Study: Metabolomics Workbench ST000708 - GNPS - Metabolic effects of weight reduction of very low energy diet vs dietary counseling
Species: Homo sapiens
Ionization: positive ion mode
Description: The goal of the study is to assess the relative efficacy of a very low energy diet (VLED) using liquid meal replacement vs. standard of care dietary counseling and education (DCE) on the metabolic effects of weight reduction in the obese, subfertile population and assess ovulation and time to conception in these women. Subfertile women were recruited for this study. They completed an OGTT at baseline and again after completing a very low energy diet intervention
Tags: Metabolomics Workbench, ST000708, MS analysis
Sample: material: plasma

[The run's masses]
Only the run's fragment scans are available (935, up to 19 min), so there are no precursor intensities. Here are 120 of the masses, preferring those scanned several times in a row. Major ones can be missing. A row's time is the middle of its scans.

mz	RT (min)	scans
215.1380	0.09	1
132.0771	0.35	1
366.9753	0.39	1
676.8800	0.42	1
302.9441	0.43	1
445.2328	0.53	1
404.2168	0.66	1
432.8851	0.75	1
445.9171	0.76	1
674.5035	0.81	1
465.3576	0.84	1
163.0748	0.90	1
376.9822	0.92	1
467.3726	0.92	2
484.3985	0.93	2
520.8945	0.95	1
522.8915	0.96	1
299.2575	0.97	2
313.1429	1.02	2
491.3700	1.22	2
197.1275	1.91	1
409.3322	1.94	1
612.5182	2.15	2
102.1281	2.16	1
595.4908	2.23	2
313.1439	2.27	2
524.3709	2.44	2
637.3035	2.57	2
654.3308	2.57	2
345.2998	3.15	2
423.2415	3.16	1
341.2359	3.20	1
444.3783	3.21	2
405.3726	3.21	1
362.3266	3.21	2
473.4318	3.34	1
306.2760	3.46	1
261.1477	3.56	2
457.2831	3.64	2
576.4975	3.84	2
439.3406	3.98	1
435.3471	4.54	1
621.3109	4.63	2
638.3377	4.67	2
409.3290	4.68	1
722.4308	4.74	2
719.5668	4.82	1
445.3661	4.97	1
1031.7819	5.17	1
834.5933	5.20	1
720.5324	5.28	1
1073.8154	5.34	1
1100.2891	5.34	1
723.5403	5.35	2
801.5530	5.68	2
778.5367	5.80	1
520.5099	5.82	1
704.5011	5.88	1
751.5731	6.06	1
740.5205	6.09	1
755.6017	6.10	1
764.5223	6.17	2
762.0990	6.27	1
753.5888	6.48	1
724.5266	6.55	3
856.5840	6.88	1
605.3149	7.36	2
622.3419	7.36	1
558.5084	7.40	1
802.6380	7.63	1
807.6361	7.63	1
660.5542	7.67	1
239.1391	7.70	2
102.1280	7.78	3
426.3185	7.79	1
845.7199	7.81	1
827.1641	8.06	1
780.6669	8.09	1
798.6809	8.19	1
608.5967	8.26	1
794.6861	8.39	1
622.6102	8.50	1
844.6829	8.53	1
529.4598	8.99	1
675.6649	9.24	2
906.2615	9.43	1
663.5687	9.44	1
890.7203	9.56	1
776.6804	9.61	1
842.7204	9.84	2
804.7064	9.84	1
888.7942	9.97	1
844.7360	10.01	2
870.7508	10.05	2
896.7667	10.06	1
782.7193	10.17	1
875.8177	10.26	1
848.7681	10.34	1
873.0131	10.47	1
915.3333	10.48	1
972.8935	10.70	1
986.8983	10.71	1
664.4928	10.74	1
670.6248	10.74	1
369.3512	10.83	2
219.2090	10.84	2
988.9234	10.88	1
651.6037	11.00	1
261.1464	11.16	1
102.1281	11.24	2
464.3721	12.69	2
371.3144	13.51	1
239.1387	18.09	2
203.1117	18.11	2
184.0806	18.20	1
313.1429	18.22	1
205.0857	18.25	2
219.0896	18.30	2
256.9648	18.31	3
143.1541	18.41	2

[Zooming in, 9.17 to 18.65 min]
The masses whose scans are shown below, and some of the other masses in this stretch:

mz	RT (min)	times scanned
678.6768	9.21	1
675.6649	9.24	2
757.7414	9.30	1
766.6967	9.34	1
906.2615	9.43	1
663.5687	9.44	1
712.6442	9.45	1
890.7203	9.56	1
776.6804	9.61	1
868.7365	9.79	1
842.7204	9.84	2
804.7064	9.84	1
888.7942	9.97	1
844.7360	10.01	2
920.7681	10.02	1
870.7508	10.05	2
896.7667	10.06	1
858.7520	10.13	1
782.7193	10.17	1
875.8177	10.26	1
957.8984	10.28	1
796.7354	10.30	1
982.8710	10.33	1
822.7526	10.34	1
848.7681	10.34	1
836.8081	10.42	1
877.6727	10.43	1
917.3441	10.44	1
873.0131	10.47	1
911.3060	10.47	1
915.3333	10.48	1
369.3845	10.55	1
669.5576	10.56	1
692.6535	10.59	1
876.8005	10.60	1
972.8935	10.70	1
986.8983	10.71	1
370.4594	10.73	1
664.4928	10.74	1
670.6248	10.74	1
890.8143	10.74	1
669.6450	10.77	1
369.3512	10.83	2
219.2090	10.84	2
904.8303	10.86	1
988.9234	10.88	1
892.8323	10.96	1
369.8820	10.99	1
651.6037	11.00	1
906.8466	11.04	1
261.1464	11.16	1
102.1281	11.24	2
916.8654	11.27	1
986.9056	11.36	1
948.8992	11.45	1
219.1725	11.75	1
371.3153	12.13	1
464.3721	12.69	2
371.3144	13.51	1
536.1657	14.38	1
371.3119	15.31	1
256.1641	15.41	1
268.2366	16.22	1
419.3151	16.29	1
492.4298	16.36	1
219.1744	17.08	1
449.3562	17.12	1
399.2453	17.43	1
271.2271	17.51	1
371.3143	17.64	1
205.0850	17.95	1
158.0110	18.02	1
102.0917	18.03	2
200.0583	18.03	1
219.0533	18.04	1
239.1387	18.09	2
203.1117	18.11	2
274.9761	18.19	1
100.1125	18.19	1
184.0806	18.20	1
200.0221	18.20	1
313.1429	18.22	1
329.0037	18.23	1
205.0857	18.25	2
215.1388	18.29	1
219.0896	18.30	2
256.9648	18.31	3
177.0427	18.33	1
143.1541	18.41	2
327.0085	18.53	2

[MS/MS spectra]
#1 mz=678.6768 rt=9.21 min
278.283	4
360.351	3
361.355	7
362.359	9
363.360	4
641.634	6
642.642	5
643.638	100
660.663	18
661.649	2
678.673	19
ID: Tentatively the lipid Cer 44:1;O2 (C44H87NO3, [M+H]+). (p = 0.65).
Peak assignments:
643.638 = C44H83O2+ loss of H2O + NH3
660.663 = C44H86NO2+ loss of H2O
678.673 = C44H88NO3+ precursor

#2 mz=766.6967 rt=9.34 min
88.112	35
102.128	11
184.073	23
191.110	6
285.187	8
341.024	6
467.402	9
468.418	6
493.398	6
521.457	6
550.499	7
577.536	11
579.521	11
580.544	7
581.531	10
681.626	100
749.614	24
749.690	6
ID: By mass alone: 102.128 C6H16N+, 88.112 C5H14N+.

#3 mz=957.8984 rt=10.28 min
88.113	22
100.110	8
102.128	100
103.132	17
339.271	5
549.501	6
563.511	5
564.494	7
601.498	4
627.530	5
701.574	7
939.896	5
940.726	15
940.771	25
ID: By mass alone: 102.128 C6H16N+, 88.113 C5H14N+.

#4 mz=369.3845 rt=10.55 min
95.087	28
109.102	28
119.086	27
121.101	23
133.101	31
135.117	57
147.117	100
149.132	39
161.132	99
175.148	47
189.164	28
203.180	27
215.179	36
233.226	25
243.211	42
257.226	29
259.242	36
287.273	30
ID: By mass alone: 161.132 C12H17+, 149.132 C11H17+, 147.117 C11H15+, 135.117 C10H15+, 133.101 C10H13+, 121.101 C9H13+, 119.086 C9H11+, 109.102 C8H13+. Formula candidates: C23H49N2O+ 0.09.

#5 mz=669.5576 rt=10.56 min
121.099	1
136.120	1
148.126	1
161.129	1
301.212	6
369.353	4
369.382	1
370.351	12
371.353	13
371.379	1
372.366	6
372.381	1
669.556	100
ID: Tentative composition C45H74NaO2+. Another ion of the same compound would help confirm this.

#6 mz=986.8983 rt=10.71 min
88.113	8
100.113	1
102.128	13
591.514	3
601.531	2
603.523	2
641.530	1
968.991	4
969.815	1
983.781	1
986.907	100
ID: Tentative composition C63H118NO6+. What was isolated is the M+2 isotope of that ion.

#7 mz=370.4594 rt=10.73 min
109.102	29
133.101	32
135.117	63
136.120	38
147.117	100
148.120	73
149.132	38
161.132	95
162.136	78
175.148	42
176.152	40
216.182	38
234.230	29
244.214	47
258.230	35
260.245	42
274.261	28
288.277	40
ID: By mass alone: 161.132 C12H17+, 149.132 C11H17+, 147.117 C11H15+, 135.117 C10H15+, 133.101 C10H13+, 109.102 C8H13+.

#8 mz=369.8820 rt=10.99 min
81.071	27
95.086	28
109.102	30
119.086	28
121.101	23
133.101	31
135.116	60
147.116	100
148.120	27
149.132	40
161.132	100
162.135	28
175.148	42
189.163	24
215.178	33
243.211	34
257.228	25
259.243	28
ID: By mass alone: 161.132 C12H17+, 149.132 C11H17+, 147.116 C11H15+, 135.116 C10H15+, 133.101 C10H13+, 121.101 C9H13+, 119.086 C9H11+, 109.102 C8H13+, 95.086 C7H11+.

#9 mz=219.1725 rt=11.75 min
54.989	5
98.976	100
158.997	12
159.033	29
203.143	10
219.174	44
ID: Tentative composition C15H23O+. This spectrum alone may not be enough to confirm it. Much of the strong signal is not assigned to this ion.

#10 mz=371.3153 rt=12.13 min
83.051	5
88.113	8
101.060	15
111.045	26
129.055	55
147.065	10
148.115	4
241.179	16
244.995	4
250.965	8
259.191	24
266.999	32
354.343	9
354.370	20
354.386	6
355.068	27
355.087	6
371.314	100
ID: Ion C22H43O4+, likely [M+H]+ of C22H42O4; structure open.

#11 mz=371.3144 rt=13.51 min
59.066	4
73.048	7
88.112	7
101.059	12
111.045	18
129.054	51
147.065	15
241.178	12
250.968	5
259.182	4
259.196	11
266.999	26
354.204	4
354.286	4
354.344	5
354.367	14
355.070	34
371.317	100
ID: Tentative composition C22H43O4+. A better scan would help confirm this.

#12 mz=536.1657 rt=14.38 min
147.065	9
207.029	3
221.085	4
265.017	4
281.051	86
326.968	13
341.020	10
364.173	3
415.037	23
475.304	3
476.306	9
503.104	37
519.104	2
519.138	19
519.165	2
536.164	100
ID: Reads as siloxane background ion. (p = 0.95)

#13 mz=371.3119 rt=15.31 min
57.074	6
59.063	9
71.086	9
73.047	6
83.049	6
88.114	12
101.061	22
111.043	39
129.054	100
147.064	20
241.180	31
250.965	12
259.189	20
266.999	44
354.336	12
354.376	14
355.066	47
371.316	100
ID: Ion C22H43O4+, likely [M+H]+ of C22H42O4; structure open.

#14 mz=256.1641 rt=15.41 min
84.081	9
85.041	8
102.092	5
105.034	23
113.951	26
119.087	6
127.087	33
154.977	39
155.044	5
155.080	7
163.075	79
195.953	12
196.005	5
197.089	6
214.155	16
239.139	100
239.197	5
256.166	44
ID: Tentative composition C12H22N3O3+. (p = 0.87).
Peak assignments:
84.081 = C5H10N+
102.092 = C5H12NO+
105.034 = C7H5O+
127.087 = C6H11N2O+
155.080 = C7H11N2O2+
163.075 = C10H11O2+
214.155 = C10H20N3O2+ loss of C2H2O
239.139 = C12H19N2O3+ loss of NH3
256.166 = C12H22N3O3+ precursor

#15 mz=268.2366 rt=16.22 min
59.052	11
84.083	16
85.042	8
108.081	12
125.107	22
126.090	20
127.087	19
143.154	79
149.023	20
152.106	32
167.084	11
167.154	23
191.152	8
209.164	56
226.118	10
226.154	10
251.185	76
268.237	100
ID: Precursor loses C3H9N to 209.164. By mass alone: 167.154 C10H19N2+, 143.154 C8H19N2+, 125.107 C7H13N2+, 108.081 C7H10N+.

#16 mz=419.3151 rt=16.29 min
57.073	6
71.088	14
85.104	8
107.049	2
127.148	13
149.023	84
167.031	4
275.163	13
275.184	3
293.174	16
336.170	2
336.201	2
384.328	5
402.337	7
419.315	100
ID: Ion C26H43O4+, likely [M+H]+ of C26H42O4; structure open. (p = 0.84). Likely class: Benzene and substituted derivatives. A better scan would help confirm this.
Peak assignments:
127.148 = C9H19+
149.023 = C8H5O3+
275.163 = C17H23O3+
293.174 = C17H25O4+
419.315 = C26H43O4+ precursor
Candidates for C26H42O4 [M+H]+, with the chance of each:
Diisononyl phthalate, CC(C)CCCCCCOC(=O)c1ccccc1C(=O)OCCCCCCC(C)C, p=25%
Dinonyl phthalate, CCCCCCCCCOC(=O)c1ccccc1C(=O)OCCCCCCCCC, p=6%
bis(4,5-dimethylheptyl) benzene-1,2-dicarboxylate, CCC(C)C(C)CCCOC(=O)c1ccccc1C(=O)OCCCC(C)C(C)CC, p=5%
Octyl decyl phthalate, CCCCCCCCCCOC(=O)c1ccccc1C(=O)OCCCCCCCC, p=4%
bis(5-ethylheptyl) benzene-1,2-dicarboxylate, CCC(CC)CCCCOC(=O)c1ccccc1C(=O)OCCCCC(CC)CC, p=4%
something else, p=56%

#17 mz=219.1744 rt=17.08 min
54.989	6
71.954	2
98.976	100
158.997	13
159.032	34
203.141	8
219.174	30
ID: Tentative composition C15H23O+. This spectrum alone may not be enough to confirm it. Much of the strong signal is not assigned to this ion.

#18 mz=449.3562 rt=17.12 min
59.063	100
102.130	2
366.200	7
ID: Tentative composition C26H50NaO4+. Another ion of the same compound would help confirm this.

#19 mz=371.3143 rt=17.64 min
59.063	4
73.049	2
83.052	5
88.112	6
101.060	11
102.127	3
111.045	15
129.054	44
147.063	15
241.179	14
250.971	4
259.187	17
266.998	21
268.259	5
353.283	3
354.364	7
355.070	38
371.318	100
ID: Ion formula C22H43O4+; adduct and structure open. A better scan would help confirm this.

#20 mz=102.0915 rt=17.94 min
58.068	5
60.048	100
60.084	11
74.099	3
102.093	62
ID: Tentative composition C5H12NO+. Much of the strong signal is not assigned to this ion.

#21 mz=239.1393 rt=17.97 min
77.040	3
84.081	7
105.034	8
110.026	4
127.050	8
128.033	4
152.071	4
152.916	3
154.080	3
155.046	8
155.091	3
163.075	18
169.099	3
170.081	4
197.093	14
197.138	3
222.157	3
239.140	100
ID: Precursor loses C3H6 to 197.093. By mass alone: 84.081 C5H10N+.

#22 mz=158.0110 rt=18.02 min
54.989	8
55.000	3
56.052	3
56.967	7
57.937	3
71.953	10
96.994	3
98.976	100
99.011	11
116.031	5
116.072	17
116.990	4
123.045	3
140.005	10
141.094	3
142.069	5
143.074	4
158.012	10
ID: Reads as inorganic or metal-containing ion. (p = 0.80)

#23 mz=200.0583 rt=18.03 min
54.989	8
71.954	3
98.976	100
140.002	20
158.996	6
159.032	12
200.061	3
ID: Reads as calcium adduct ion (CaC7H14NO3+). (p = 0.58)

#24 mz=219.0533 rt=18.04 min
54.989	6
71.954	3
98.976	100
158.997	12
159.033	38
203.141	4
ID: Reads as metal adduct ion. (p = 0.60)

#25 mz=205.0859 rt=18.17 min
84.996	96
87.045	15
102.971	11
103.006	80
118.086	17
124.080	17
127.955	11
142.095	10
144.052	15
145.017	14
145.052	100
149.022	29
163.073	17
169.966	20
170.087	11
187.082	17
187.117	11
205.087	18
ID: Reads as calcium adduct ion (CaC6H17N2O3+). A better scan would help confirm this. (p = 0.71)

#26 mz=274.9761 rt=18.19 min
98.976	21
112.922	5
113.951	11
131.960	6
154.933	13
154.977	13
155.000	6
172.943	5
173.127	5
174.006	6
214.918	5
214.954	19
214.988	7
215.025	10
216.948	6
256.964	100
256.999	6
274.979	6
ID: Reads as inorganic or metal-containing ion. (p = 0.80)

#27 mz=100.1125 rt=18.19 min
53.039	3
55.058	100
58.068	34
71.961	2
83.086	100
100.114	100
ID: Precursor loses NH3 to 83.086. By mass alone: 83.086 C6H11+.

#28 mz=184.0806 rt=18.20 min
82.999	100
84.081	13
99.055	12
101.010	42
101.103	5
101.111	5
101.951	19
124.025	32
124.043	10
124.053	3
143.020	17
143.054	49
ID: By mass alone: 99.055 C4H7N2O+, 84.081 C5H10N+.

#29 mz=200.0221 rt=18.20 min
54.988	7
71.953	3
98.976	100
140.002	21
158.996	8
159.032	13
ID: Reads as calcium adduct ion (CaC6H10NO4+). (p = 0.80)

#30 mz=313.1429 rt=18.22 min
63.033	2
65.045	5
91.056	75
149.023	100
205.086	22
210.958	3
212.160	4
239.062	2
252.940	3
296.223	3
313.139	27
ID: [M+H]+ of C19H20O4; probably Benzyl butyl phthalate, CCCCOC(=O)c1ccccc1C(=O)OCc1ccccc1 or a near isomer. (p = 0.79). Likely class: Benzene and substituted derivatives. A better scan would help confirm this.
Peak assignments:
149.023 = C8H5O3+
205.086 = C12H13O3+

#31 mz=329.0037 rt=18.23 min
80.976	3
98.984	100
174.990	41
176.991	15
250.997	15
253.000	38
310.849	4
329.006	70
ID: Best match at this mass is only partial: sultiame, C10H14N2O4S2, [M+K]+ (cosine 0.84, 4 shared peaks).

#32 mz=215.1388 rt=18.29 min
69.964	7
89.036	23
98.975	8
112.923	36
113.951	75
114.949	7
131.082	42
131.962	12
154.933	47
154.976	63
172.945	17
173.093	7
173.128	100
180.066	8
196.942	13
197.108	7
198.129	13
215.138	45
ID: Tentative composition C10H19N2O3+. Another ion of the same compound would help confirm this.

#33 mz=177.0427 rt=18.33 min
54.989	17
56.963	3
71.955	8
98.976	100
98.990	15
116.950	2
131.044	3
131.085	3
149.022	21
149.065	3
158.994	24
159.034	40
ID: Reads as metal adduct ion. (p = 0.84)

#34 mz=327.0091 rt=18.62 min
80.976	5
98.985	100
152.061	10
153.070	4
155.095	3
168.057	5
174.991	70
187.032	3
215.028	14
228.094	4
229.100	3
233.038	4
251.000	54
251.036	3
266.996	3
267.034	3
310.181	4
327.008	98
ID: Ion formula C9H19Cl3O4P+; adduct and structure open. A better scan would help confirm this.

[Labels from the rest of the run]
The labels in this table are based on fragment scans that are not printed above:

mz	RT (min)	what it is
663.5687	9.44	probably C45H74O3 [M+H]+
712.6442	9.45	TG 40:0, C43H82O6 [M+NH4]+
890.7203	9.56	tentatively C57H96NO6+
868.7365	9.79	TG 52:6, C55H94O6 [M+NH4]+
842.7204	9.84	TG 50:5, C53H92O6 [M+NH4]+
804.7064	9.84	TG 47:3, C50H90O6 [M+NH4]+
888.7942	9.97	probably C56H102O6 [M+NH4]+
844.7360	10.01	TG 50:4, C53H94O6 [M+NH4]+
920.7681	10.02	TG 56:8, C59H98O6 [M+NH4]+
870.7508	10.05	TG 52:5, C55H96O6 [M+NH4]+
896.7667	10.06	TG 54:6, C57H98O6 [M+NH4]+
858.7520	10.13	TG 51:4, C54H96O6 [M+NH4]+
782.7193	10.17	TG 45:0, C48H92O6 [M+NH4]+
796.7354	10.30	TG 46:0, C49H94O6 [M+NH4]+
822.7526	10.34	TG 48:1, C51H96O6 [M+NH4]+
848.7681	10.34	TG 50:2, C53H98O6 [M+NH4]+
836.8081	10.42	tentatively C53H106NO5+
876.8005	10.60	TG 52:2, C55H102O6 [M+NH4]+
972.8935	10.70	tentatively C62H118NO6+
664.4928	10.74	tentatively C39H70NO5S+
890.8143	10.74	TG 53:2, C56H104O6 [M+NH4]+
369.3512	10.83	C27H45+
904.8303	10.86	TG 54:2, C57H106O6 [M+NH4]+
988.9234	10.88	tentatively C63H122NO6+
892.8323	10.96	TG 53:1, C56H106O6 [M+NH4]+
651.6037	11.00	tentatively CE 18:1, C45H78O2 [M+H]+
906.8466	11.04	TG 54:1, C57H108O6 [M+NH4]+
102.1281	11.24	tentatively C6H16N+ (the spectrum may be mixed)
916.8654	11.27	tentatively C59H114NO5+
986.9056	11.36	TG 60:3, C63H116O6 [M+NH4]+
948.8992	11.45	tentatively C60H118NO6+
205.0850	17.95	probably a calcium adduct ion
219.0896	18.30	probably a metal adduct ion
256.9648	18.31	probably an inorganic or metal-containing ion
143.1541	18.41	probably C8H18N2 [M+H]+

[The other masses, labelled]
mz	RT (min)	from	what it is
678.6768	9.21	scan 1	tentatively Cer 44:1;O2, C44H87NO3 [M+H]+
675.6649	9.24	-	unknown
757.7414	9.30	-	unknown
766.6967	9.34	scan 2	unknown
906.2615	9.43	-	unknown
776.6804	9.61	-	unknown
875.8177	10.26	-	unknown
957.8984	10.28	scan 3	unknown
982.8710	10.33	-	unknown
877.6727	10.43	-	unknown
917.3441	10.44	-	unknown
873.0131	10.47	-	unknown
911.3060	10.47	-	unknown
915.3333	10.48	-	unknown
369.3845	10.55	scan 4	unknown
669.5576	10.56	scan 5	tentatively C45H74NaO2+
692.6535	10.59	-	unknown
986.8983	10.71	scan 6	perhaps an isotope peak of C63H118NO6+
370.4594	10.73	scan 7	unknown
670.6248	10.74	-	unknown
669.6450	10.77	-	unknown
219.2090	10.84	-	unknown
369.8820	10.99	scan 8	unknown
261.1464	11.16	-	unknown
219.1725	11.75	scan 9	tentatively C15H23O+ (the spectrum may be mixed)
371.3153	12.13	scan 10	probably C22H42O4 [M+H]+
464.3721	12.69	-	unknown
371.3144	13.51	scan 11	tentatively C22H43O4+
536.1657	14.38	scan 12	probably a siloxane background ion
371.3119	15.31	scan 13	probably C22H42O4 [M+H]+
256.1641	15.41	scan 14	tentatively C12H22N3O3+
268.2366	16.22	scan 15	unknown
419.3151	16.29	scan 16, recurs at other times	probably C26H42O4 [M+H]+ (perhaps background, or a peak's tail)
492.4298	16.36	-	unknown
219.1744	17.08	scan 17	tentatively C15H23O+ (the spectrum may be mixed)
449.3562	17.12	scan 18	tentatively C26H50NaO4+
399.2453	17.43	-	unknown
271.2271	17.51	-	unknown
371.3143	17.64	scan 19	probably C22H43O4+
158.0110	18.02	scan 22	probably an inorganic or metal-containing ion
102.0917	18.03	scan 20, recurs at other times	tentatively C5H12NO+ (the spectrum may be mixed) (perhaps background, or a peak's tail)
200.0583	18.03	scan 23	probably a calcium adduct ion
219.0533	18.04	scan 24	probably a metal adduct ion
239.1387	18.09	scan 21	unknown
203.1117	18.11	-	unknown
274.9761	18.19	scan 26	probably an inorganic or metal-containing ion
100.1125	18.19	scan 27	unknown
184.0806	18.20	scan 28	unknown
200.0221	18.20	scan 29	probably a calcium adduct ion
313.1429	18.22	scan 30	likely Benzyl butyl phthalate or an isomer, C19H20O4 [M+H]+, usually a lab contaminant
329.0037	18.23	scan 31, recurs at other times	unknown (perhaps background, or a peak's tail)
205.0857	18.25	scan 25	probably a calcium adduct ion
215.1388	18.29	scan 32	tentatively C10H19N2O3+
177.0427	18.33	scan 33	probably a metal adduct ion
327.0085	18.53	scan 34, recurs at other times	probably C9H19Cl3O4P+ (perhaps background, or a peak's tail)